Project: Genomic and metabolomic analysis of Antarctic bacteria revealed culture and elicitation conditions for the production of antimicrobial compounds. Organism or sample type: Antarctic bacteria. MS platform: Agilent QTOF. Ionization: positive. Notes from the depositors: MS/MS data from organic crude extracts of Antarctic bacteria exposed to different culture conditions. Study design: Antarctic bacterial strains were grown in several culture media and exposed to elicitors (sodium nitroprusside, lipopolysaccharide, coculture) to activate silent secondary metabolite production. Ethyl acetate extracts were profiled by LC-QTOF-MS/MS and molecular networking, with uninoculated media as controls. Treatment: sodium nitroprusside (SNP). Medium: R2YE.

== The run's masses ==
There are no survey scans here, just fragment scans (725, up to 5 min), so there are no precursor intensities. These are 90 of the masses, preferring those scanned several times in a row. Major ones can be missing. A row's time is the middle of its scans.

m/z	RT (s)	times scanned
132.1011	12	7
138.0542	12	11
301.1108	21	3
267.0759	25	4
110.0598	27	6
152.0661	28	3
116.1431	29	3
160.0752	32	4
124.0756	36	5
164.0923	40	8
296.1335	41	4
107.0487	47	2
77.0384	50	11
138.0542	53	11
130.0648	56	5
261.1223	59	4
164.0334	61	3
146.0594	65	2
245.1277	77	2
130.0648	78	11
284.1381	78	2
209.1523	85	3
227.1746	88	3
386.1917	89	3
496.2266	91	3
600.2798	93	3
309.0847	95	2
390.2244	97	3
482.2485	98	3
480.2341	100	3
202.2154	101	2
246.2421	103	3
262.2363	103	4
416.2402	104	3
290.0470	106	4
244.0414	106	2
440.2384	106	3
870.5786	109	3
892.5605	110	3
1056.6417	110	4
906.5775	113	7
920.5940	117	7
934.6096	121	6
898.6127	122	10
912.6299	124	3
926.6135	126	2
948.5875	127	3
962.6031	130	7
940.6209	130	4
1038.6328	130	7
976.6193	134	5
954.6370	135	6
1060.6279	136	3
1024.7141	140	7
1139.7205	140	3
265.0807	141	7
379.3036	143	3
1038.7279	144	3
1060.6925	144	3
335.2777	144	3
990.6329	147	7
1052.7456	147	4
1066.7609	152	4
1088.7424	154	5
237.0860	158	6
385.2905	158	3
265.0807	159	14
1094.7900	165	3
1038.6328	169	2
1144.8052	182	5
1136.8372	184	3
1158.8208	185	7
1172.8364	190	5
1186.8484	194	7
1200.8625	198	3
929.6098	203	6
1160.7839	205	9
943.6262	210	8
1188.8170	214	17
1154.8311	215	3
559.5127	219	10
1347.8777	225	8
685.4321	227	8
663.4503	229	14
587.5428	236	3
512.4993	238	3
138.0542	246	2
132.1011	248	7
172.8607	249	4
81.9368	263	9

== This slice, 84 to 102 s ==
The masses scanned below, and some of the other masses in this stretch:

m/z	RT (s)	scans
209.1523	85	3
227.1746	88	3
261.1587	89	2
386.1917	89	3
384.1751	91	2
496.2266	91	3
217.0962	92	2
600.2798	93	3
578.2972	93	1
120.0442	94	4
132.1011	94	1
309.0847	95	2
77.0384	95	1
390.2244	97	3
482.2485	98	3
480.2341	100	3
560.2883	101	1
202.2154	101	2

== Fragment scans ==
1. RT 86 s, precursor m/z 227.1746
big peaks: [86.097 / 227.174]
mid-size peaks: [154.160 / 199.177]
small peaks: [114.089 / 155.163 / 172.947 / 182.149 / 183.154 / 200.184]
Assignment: Composition C12H23N2O2+; not identified further. (p = 0.90). Class: Carboxylic acids and derivatives. A better scan would help confirm this.
Ranked candidates:
  0.21 Leucylleucine, CC(C)CC(N)C(=O)NC(CC(C)C)C(=O)O as [M+H-H2O]+
  0.05 Cyclo(L-leucyl-leucyl), CC(C)CC1NC(=O)C(CC(C)C)NC1=O as [M+H]+
  0.05 Cyclo-(Leu-Ile), CCC(C)C1N=C(O)C(CC(C)C)N=C1O as [M+H]+
  0.69 not listed
Peak assignments:
  86.097 = C5H12N+
  154.160 = C10H20N+
  227.174 = precursor

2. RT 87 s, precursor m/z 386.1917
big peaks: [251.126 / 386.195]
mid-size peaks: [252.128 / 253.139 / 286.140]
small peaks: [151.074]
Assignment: Likely formula C20H29NO5 ([M+Na]+, ion C20H29NNaO5+). (p = 0.82).
Ranked candidates for C20H29NO5 [M+Na]+:
  0.48 CC(C=CC(=O)O)C(O)C(C)CC(C)C(O)CC(=O)c1ccc(N)cc1
  0.52 not listed
Peak assignments:
  253.139 = C12H22NaO4+
  386.195 = precursor

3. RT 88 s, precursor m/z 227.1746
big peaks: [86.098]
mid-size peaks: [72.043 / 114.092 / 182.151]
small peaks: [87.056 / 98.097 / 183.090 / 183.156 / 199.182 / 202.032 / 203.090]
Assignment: Composition C12H23N2O2+; not identified further. (p = 0.90). Class: Carboxylic acids and derivatives. A better scan would help confirm this.
Ranked candidates:
  0.21 Leucylleucine, CC(C)CC(N)C(=O)NC(CC(C)C)C(=O)O as [M+H-H2O]+
  0.05 Cyclo(L-leucyl-leucyl), CC(C)CC1NC(=O)C(CC(C)C)NC1=O as [M+H]+
  0.05 Cyclo-(Leu-Ile), CCC(C)C1N=C(O)C(CC(C)C)N=C1O as [M+H]+
  0.69 not listed
Peak assignments:
  72.043 = C3H6NO+
  86.098 = C5H12N+
  87.056 = C3H7N2O+
  98.097 = C6H12N+
  114.092 = C6H12NO+

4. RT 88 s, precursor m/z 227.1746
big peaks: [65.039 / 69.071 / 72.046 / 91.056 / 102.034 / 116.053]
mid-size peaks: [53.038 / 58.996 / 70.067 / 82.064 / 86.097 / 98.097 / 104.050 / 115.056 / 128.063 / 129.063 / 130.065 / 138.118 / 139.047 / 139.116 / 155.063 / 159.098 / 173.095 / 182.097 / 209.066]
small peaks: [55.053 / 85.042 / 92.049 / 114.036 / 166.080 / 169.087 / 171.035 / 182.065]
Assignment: Ion formula probably C12H23N2O2+. Some main peaks are unassigned, so the spectrum may be mixed.

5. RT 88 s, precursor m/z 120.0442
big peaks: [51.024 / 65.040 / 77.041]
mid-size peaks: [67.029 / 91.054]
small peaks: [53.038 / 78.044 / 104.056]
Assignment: Composition C7H6NO+; not identified further. Some main peaks are unassigned, so the spectrum may be mixed.

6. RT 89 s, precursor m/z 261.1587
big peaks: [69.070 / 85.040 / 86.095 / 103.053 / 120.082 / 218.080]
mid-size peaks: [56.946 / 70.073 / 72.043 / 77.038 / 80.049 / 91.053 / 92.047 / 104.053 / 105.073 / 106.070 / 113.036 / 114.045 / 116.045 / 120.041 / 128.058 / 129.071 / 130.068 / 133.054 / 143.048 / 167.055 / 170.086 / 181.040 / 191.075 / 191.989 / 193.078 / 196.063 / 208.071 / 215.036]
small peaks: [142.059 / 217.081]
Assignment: Ion formula probably C15H21N2O2+.

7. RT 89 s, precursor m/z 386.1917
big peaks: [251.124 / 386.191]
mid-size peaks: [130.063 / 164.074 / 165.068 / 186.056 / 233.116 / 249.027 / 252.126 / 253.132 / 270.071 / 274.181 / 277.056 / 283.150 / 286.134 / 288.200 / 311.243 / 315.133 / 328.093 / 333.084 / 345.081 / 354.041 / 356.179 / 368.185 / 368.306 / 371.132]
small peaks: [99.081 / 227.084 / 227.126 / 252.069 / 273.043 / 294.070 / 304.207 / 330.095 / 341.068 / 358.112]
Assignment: Likely formula C20H29NO5 ([M+Na]+, ion C20H29NNaO5+). A better scan would help confirm this. (p = 0.79).
Ranked candidates for C20H29NO5 [M+Na]+:
  0.35 CC(C=CC(=O)O)C(O)C(C)CC(C)C(O)CC(=O)c1ccc(N)cc1
  0.65 not listed
Peak assignments:
  99.081 = C6H11O+
  130.063 = C7H9NNa+
  186.056 = C11H8NO2+
  251.124 = C12H20NaO4+
  270.071 = C13H13NNaO4+
  274.181 = C17H24NO2+
  283.150 = C13H24NaO5+
  356.179 = C19H27NNaO4+
  368.185 = C20H27NNaO4+
  386.191 = precursor

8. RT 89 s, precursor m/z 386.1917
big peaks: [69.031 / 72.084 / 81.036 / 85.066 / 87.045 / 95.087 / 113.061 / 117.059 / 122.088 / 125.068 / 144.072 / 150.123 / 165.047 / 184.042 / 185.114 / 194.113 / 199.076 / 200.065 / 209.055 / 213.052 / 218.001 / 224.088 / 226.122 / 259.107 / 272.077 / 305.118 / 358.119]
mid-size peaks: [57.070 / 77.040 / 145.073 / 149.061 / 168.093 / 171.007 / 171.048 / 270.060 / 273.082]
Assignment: Likely formula C20H29NO5 ([M+Na]+, ion C20H29NNaO5+). A better scan would help confirm this. (p = 0.79).
Ranked candidates for C20H29NO5 [M+Na]+:
  0.35 CC(C=CC(=O)O)C(O)C(C)CC(C)C(O)CC(=O)c1ccc(N)cc1
  0.65 not listed
Peak assignments:
  57.070 = C4H9+
  69.031 = C2H6NaO+
  77.040 = C6H5+
  85.066 = C5H9O+
  87.045 = C4H7O2+
  95.087 = C7H11+
  185.114 = C8H18NaO3+
  194.113 = C9H17NNaO2+
  199.076 = C13H11O2+
  209.055 = C12H10NaO2+
  213.052 = C11H10NaO3+
  224.088 = C9H15NNaO4+

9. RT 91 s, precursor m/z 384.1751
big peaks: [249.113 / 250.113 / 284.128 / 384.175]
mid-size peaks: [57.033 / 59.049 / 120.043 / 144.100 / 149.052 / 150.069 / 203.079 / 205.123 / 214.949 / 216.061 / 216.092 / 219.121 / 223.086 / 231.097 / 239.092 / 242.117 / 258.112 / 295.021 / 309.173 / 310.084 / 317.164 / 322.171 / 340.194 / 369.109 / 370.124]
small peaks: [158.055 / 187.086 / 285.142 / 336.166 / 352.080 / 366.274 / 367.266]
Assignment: Small ions: 59.049 C3H7O+, 57.033 C3H5O+.

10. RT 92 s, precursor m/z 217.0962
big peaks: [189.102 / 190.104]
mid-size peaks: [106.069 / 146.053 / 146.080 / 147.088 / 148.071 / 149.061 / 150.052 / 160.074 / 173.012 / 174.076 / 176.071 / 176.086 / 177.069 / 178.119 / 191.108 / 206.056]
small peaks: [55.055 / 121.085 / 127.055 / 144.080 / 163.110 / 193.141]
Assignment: Mass differences fit CO to 189.102. Small ions: 55.055 C4H7+.

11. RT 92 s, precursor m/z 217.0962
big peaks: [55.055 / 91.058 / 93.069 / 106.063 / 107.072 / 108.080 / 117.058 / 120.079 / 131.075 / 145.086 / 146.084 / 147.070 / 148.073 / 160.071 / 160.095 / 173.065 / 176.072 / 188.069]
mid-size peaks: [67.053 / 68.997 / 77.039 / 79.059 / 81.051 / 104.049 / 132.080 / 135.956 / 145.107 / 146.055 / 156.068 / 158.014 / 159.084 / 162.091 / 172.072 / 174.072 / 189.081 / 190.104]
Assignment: Ion formula probably C12H13N2O2+.

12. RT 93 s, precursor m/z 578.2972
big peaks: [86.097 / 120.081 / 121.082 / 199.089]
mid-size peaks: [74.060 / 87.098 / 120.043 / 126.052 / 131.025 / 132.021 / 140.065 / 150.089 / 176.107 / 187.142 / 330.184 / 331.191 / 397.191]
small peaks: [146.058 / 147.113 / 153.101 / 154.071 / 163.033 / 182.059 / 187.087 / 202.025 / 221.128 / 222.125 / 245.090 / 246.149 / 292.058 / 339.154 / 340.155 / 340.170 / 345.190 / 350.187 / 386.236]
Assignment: Small ions: 86.097 C5H12N+, 74.060 C3H8NO+.

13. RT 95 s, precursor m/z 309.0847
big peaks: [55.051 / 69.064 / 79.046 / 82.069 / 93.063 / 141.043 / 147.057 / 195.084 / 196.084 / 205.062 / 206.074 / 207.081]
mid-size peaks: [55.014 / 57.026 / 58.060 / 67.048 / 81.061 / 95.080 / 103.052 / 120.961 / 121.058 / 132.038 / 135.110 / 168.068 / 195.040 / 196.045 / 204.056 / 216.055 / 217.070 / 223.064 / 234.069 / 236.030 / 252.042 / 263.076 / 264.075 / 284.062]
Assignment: Ion formula probably C17H13N2O4+. A better scan would help confirm this. Some main peaks are unassigned, so the spectrum may be mixed.

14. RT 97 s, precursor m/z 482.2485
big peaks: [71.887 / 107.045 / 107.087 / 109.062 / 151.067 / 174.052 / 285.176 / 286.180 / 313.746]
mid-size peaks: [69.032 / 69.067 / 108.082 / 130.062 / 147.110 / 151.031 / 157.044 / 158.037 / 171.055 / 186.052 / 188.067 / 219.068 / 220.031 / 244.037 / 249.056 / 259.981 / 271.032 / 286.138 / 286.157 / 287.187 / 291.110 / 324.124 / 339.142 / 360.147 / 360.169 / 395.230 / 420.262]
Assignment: Small ions: 108.082 C7H10N+, 107.087 C8H11+.

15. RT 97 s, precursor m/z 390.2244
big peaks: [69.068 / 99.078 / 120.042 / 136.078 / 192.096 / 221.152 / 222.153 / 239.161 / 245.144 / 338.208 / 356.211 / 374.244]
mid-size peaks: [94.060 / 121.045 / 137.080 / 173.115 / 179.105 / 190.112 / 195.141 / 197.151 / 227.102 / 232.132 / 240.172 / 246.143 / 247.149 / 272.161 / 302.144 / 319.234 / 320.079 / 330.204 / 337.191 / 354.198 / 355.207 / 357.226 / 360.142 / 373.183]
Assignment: Mass differences fit C2H4O2 to 330.204. Small ions: 69.068 C5H9+.

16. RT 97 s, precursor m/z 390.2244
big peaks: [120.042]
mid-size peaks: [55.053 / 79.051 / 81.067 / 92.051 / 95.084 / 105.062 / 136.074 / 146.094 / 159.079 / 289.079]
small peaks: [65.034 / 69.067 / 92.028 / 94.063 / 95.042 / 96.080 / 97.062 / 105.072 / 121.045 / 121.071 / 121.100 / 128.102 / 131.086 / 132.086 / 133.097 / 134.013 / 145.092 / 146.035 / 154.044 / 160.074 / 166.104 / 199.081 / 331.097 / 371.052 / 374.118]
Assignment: Small ions: 131.086 C10H11+, 55.053 C4H7+.

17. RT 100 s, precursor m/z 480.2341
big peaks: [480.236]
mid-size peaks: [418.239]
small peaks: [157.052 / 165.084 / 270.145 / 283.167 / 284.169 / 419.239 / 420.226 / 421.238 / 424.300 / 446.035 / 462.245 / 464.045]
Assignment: Tentative formulas, best first: C21H39NO9P+, score 0.17.

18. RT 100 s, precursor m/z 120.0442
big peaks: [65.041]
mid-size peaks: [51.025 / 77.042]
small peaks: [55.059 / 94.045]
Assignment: Composition C7H6NO+; not identified further. Some main peaks are unassigned, so the spectrum may be mixed.

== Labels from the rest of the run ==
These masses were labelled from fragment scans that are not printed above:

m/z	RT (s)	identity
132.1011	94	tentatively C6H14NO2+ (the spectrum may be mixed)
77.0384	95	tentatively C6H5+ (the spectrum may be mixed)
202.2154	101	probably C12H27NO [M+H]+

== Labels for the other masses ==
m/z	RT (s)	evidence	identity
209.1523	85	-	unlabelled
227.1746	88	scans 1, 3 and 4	probably C12H23N2O2+
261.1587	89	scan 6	tentatively C15H21N2O2+
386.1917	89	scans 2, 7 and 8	probably C20H29NO5 [M+Na]+
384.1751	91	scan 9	unlabelled
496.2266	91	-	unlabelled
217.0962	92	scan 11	tentatively C12H13N2O2+
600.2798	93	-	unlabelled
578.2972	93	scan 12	unlabelled
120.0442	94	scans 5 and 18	probably C7H6NO+ (the spectrum may be mixed)
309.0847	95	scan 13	tentatively C17H13N2O4+ (the spectrum may be mixed)
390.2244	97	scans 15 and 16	unlabelled
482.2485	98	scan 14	unlabelled
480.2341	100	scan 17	unlabelled
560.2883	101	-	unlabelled